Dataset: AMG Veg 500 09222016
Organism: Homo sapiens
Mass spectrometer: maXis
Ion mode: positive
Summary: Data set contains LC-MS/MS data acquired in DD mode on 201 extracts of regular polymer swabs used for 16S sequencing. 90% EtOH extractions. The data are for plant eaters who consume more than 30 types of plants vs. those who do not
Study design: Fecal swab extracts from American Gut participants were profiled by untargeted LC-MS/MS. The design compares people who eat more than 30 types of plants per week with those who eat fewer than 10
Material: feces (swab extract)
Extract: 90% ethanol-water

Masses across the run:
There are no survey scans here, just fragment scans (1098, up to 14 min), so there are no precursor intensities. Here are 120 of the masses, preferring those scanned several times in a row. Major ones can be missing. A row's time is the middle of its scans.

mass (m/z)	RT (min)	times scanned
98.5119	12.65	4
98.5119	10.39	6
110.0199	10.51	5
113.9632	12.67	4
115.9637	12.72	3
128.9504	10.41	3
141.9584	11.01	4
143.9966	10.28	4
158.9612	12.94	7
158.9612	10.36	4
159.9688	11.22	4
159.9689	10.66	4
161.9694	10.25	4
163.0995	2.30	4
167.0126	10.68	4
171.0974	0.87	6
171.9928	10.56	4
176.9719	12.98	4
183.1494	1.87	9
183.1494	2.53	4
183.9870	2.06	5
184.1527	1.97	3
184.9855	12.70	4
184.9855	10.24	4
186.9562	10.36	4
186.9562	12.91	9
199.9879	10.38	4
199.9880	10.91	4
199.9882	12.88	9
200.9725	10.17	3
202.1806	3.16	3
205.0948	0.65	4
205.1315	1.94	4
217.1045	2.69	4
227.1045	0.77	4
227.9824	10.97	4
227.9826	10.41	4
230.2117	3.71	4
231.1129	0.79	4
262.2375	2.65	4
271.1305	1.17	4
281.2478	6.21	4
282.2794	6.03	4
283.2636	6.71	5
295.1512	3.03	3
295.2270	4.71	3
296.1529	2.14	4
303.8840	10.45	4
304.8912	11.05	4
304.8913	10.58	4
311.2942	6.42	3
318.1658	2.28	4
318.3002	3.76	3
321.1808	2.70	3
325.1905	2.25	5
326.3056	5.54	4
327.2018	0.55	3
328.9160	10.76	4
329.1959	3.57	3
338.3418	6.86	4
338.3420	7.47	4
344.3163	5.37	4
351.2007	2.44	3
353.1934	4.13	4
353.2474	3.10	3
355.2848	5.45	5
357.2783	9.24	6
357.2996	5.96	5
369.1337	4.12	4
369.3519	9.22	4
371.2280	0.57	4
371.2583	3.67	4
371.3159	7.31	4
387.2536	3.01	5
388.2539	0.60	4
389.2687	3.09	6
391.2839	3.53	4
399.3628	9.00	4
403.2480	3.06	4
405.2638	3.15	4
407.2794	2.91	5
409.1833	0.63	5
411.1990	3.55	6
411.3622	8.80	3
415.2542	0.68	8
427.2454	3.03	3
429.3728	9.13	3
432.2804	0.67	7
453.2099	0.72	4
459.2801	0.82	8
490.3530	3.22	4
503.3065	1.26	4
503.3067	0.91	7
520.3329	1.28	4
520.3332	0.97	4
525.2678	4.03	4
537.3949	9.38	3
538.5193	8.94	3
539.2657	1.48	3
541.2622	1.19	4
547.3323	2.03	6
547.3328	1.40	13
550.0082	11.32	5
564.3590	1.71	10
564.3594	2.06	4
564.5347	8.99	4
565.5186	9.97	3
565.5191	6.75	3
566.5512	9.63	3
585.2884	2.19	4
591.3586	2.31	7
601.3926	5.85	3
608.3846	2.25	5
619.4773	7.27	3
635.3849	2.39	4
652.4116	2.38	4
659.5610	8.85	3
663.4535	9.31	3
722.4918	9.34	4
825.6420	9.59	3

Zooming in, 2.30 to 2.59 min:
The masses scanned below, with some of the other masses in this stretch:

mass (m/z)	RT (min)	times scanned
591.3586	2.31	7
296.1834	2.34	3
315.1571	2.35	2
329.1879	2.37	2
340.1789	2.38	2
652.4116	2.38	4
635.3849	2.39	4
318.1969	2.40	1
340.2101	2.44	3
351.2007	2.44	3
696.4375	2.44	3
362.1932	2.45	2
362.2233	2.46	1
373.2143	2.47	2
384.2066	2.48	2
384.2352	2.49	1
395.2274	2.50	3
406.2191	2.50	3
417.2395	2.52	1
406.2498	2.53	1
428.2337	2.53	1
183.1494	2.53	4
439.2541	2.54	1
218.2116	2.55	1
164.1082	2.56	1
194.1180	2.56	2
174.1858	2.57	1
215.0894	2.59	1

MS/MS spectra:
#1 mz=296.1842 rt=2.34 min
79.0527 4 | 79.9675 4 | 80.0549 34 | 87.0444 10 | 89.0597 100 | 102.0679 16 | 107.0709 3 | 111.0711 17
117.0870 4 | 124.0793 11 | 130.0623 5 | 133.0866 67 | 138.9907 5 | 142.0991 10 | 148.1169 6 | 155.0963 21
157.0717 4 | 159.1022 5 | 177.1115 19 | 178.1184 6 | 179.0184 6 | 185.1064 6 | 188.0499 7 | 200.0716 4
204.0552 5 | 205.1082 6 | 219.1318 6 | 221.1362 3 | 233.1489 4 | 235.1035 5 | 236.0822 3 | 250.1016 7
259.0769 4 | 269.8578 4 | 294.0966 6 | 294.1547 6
Ion formula probably C16H26NO4+. This scan alone may not settle the call. Confidence 0.67.
Peaks:
- 87.0444: C4H7O2+
- 159.1022: C8H15O3+

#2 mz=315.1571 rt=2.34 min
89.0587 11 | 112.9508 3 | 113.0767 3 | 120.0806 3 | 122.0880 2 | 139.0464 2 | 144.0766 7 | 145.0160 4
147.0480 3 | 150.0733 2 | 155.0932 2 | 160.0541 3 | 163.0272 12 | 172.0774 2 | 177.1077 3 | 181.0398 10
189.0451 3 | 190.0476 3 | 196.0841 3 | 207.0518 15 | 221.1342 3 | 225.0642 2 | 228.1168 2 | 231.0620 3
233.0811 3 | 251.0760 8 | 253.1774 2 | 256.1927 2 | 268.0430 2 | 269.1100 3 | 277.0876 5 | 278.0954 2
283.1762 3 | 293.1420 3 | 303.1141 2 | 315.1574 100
By mass alone: 144.0766 C5H10N3O2+, 120.0806 C8H10N+. Often a marker: 120.0806 (phenylalanine immonium); isomers are possible. No formula scored well. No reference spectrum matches.

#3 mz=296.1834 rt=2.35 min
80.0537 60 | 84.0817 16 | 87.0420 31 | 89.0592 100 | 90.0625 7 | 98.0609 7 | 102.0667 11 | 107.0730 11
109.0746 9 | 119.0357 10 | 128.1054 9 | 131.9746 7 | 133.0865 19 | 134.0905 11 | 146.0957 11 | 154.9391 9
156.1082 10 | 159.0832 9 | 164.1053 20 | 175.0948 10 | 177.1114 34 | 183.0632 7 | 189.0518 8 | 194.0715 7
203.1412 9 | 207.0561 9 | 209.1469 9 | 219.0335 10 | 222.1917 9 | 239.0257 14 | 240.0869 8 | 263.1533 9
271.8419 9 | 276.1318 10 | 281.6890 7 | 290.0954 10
By mass alone: 146.0957 C10H12N+, 133.0865 C6H13O3+, 89.0592 C4H9O2+. Often a marker: 133.0865 (polyethylene glycol unit), 89.0592 (polyethylene glycol unit); isomers are possible. No formula scored well. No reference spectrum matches.

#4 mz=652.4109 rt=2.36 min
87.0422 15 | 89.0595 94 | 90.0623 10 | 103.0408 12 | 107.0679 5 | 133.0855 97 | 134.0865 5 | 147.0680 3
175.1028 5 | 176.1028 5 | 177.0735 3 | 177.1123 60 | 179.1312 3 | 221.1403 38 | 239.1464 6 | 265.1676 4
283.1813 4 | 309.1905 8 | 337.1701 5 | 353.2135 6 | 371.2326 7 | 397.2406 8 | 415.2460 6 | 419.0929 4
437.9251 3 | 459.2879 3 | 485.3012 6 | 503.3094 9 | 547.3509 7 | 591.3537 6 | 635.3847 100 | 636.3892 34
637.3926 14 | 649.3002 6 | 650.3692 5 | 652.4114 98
Ion formula C28H62NO15+; adduct and structure open. Confidence 1.00. Likely class: Organooxygen compounds.
Peaks:
- 89.0595: C4H9O2+
- 133.0855: C6H13O3+
- 177.1123: C8H17O4+
- 221.1403: C13H19NO2+•
- 309.1905: C14H29O7+
- 635.3847: C28H59O15+ (NH3 lost)
- 652.4114: C28H62NO15+ precursor

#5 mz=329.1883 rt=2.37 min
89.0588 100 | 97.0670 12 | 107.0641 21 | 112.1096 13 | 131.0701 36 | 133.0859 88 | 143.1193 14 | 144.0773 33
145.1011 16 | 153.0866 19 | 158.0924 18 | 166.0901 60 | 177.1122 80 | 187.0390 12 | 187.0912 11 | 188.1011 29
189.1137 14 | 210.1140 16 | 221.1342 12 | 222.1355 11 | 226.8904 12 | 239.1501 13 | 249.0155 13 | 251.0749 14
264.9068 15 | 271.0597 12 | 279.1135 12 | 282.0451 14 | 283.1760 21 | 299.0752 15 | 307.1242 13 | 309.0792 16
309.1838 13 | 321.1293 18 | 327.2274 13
By mass alone: 145.1011 C11H13+, 133.0859 C6H13O3+, 131.0701 C6H11O3+. Often a marker: 133.0859 (polyethylene glycol unit); isomers are possible. No formula scored well. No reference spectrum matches.

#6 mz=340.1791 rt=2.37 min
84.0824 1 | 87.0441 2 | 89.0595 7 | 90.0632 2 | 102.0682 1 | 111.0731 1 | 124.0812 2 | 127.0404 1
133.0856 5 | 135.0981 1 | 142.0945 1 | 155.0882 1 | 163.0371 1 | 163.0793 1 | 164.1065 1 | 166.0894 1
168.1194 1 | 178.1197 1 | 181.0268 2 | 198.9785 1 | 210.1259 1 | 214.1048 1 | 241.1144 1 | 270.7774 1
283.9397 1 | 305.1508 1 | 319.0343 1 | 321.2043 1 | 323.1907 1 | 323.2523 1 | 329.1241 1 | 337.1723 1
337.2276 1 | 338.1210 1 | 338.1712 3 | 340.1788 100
By mass alone: 89.0595 C4H9O2+, 87.0441 C4H7O2+. Often a marker: 89.0595 (polyethylene glycol unit); isomers are possible. No formula scored well. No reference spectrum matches.

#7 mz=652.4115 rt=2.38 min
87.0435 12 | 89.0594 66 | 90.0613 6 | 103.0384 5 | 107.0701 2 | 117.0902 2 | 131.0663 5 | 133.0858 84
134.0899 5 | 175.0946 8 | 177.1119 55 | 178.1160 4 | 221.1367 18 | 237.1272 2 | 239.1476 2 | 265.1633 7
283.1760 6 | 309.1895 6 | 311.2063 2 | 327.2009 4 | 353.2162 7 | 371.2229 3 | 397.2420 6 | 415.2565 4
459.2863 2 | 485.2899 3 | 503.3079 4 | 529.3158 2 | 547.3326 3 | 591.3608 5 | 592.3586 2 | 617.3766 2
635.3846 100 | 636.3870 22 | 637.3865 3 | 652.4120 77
[M+NH4]+ of C28H58O15, probably HO-PEG14-OH, OCCOCCOCCOCCOCCOCCOCCOCCOCCOCCOCCOCCOCCOCCO. Confidence 0.85. Likely class: Organooxygen compounds.
Structure candidates for C28H58O15 [M+NH4]+, most likely first:
- 0.85 HO-PEG14-OH, OCCOCCOCCOCCOCCOCCOCCOCCOCCOCCOCCOCCOCCOCCO
- 0.15 other
Peaks:
- 87.0435: C4H7O2+
- 89.0594: C4H9O2+
- 103.0384: C4H7O3+
- 133.0858: C6H13O3+
- 177.1119: C8H17O4+
- 265.1633: C12H25O6+
- 283.1760: C12H27O7+
- 309.1895: C14H29O7+
- 327.2009: C14H31O8+
- 353.2162: C16H33O8+
- 591.3608: C26H55O14+ (C2H7NO lost)
- 635.3846: C28H59O15+ (NH3 lost)
- 652.4120: C28H62NO15+ precursor

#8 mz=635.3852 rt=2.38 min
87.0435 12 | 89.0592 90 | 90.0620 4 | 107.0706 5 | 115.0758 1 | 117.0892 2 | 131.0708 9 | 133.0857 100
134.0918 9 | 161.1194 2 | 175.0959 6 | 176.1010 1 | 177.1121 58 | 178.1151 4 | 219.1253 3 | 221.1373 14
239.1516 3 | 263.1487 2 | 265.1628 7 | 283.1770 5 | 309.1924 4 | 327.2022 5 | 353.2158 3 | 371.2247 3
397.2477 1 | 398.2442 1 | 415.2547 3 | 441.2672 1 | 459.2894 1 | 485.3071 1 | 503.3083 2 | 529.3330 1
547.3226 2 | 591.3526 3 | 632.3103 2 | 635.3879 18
Elutes with scan 7, and the two masses fit one molecule, C28H58O15, as [M+NH4]+ there and [M+H]+ here. [M+H]+ of C28H58O15; best candidate, uncertain: HO-PEG14-OH, OCCOCCOCCOCCOCCOCCOCCOCCOCCOCCOCCOCCOCCOCCO. Confidence 0.68. Likely class: Organooxygen compounds.
Structure candidates for C28H58O15 [M+H]+, most likely first:
- 0.68 HO-PEG14-OH, OCCOCCOCCOCCOCCOCCOCCOCCOCCOCCOCCOCCOCCOCCO
- 0.32 other
Peaks:
- 87.0435: C4H7O2+
- 89.0592: C4H9O2+
- 107.0706: C4H11O3+
- 131.0708: C6H11O3+
- 133.0857: C6H13O3+
- 175.0959: C8H15O4+
- 177.1121: C8H17O4+
- 221.1373: C10H21O5+
- 327.2022: C14H31O8+
- 635.3879: C28H59O15+ precursor

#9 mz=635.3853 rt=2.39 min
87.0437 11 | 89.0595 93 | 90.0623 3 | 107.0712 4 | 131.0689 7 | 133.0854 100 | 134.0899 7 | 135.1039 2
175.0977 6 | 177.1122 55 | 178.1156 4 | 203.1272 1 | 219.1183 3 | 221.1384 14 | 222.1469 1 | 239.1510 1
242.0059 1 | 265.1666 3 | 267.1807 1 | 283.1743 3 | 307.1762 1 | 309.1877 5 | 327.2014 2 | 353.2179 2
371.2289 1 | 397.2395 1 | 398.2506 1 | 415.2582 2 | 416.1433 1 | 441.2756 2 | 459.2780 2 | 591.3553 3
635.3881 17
Comes out with scan 7, and the two masses fit one molecule, C28H58O15, as [M+NH4]+ there and [M+H]+ here. [M+H]+ of C28H58O15, probably HO-PEG14-OH, OCCOCCOCCOCCOCCOCCOCCOCCOCCOCCOCCOCCOCCOCCO. Confidence 0.81. Likely class: Organooxygen compounds.
Structure candidates for C28H58O15 [M+H]+, most likely first:
- 0.81 HO-PEG14-OH, OCCOCCOCCOCCOCCOCCOCCOCCOCCOCCOCCOCCOCCOCCO
- 0.19 other
Peaks:
- 87.0437: C4H7O2+
- 89.0595: C4H9O2+
- 133.0854: C6H13O3+
- 177.1122: C8H17O4+
- 221.1384: C10H21O5+
- 635.3881: C28H59O15+ precursor

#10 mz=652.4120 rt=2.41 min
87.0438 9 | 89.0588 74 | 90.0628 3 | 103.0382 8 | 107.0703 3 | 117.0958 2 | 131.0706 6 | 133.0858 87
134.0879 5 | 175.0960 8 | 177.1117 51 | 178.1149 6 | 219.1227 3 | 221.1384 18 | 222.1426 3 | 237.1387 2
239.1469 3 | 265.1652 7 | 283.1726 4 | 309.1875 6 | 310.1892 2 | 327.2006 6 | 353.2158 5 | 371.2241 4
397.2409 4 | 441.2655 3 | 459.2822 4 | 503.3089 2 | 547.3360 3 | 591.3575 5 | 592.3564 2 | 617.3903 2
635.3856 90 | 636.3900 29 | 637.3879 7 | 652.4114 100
[M+NH4]+ of C28H58O15, probably HO-PEG14-OH, OCCOCCOCCOCCOCCOCCOCCOCCOCCOCCOCCOCCOCCOCCO. Confidence 0.85. Likely class: Organooxygen compounds.
Structure candidates for C28H58O15 [M+NH4]+, most likely first:
- 0.85 HO-PEG14-OH, OCCOCCOCCOCCOCCOCCOCCOCCOCCOCCOCCOCCOCCOCCO
- 0.15 other
Peaks:
- 87.0438: C4H7O2+
- 89.0588: C4H9O2+
- 103.0382: C4H7O3+
- 131.0706: C6H11O3+
- 133.0858: C6H13O3+
- 175.0960: C8H15O4+
- 177.1117: C8H17O4+
- 221.1384: C10H21O5+
- 265.1652: C12H25O6+
- 327.2006: C14H31O8+
- 353.2158: C16H33O8+
- 591.3575: C26H55O14+ (C2H7NO lost)
- 635.3856: C28H59O15+ (NH3 lost)
- 652.4114: C28H62NO15+ precursor

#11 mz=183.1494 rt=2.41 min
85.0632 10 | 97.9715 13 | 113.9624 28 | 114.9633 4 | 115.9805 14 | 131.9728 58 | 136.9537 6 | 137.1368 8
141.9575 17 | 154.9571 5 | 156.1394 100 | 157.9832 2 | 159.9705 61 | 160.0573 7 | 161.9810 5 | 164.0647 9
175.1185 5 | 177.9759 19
Ion formula C10H19N2O+; adduct and structure open. This scan alone may not settle the call. Much of the strong signal is not assigned to this ion.

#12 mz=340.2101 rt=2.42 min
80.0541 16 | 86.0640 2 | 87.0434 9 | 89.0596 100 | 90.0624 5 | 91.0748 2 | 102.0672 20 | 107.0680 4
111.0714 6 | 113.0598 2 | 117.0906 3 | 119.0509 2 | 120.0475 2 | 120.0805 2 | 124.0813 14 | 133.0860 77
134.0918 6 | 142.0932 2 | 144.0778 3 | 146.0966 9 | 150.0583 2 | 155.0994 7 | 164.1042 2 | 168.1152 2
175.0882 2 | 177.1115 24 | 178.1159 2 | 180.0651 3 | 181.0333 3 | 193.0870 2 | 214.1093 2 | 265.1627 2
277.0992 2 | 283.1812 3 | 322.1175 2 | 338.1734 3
By mass alone: 146.0966 C10H12N+, 133.0860 C6H13O3+, 89.0596 C4H9O2+, 87.0434 C4H7O2+. Often a marker: 133.0860 (polyethylene glycol unit), 89.0596 (polyethylene glycol unit); isomers are possible. Ranked ion formulas (unconfirmed): C18H30NO5+ 0.16. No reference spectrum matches.

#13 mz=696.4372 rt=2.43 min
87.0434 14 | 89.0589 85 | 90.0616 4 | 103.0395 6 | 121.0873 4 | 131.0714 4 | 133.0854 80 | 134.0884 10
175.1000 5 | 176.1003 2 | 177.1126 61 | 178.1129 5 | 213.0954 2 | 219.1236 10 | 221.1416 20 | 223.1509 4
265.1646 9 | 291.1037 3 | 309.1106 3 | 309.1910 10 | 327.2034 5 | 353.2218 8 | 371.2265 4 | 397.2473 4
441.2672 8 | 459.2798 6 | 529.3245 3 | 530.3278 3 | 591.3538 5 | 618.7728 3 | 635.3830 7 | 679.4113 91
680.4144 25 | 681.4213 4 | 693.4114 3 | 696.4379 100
Ion formula C30H66NO16+; adduct and structure open. Confidence 0.99. Likely class: Organooxygen compounds.
Peaks:
- 87.0434: C4H7O2+
- 89.0589: C4H9O2+
- 103.0395: C4H7O3+
- 133.0854: C6H13O3+
- 177.1126: C8H17O4+
- 219.1236: C10H19O5+
- 221.1416: C13H19NO2+•
- 265.1646: C12H25O6+
- 309.1910: C14H29O7+
- 459.2798: C20H43O11+
- 635.3830: C28H59O15+ (C2H7NO lost)
- 679.4113: C30H63O16+ (NH3 lost)
- 696.4379: C30H66NO16+ precursor

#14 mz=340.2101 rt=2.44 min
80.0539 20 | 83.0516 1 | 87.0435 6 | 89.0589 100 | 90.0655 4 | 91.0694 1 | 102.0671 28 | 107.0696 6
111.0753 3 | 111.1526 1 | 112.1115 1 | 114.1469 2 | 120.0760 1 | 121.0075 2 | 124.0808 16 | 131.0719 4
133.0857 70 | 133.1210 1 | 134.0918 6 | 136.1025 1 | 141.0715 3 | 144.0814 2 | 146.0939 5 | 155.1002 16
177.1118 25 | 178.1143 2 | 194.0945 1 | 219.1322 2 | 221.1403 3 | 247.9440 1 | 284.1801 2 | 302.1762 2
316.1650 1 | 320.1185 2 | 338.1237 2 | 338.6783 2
By mass alone: 107.0696 C4H11O3+, 89.0589 C4H9O2+, 87.0435 C4H7O2+. Often a marker: 89.0589 (polyethylene glycol unit); isomers are possible. Ranked ion formulas (unconfirmed): C18H30NO5+ 0.18. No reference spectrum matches.

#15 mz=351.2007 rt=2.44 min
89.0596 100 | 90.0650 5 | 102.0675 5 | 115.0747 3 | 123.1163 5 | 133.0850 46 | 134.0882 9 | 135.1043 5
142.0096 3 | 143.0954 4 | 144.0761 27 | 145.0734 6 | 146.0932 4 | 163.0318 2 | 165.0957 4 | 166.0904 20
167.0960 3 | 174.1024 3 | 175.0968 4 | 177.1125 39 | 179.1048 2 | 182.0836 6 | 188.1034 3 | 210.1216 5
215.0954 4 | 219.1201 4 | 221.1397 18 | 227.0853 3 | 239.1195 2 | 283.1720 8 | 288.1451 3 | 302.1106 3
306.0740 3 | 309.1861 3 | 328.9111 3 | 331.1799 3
By mass alone: 144.0761 C5H10N3O2+, 123.1163 C9H15+, 89.0596 C4H9O2+. Often a marker: 89.0596 (polyethylene glycol unit); isomers are possible. No formula scored well. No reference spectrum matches.

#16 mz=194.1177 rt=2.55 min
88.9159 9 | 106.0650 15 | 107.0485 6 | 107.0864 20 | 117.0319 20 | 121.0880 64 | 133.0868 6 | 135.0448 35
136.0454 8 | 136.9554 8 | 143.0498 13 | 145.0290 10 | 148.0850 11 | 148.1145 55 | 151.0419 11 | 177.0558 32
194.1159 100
Ion formula C11H16NO2+; adduct and structure open.

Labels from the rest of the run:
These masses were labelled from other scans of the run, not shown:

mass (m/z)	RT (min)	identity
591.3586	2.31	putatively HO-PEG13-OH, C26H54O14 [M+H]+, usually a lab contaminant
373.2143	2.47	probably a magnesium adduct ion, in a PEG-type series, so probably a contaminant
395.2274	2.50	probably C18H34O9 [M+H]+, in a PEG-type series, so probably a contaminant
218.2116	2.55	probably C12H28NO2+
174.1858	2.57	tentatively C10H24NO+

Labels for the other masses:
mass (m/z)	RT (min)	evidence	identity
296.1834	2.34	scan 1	tentatively C16H26NO4+, in a PEG-type series, so probably a contaminant
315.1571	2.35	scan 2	not assigned
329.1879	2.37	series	likely a PEG-type polymer or detergent, in a series 44.026 Da apart in neutral mass
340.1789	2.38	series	likely a PEG-type polymer or detergent, in a series 44.026 Da apart in neutral mass
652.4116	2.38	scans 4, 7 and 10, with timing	probably [M+NH4]+ of the molecule that gives 635.3849 (likely HO-PEG14-OH), usually a lab contaminant
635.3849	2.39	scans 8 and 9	likely HO-PEG14-OH, C28H58O15 [M+H]+, usually a lab contaminant
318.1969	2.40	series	likely a PEG-type polymer or detergent, in a series 44.026 Da apart in neutral mass
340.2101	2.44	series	likely a PEG-type polymer or detergent, in a series 44.026 Da apart in neutral mass
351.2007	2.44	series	likely a PEG-type polymer or detergent, in a series 44.026 Da apart in neutral mass
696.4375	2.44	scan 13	C30H66NO16+
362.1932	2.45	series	likely a PEG-type polymer or detergent, in a series 44.026 Da apart in neutral mass
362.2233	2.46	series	likely a PEG-type polymer or detergent, in a series 44.026 Da apart in neutral mass
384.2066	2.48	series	likely a PEG-type polymer or detergent, in a series 44.026 Da apart in neutral mass
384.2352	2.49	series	likely a PEG-type polymer or detergent, in a series 44.026 Da apart in neutral mass
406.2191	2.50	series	likely a PEG-type polymer or detergent, in a series 44.026 Da apart in neutral mass
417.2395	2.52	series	likely a PEG-type polymer or detergent, in a series 44.026 Da apart in neutral mass
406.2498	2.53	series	likely a PEG-type polymer or detergent, in a series 44.026 Da apart in neutral mass
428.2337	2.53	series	likely a PEG-type polymer or detergent, in a series 44.026 Da apart in neutral mass
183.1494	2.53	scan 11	probably C10H19N2O+ (the spectrum may be mixed)
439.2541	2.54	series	likely a PEG-type polymer or detergent, in a series 44.026 Da apart in neutral mass
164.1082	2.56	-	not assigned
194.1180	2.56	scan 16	probably C11H16NO2+
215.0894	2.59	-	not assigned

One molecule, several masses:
- At 2.39 min, 2 masses probably come from one molecule, likely HO-PEG14-OH (C28H58O15), usually a lab contaminant: 635.3849 [M+H]+ and 652.4116 [M+NH4]+.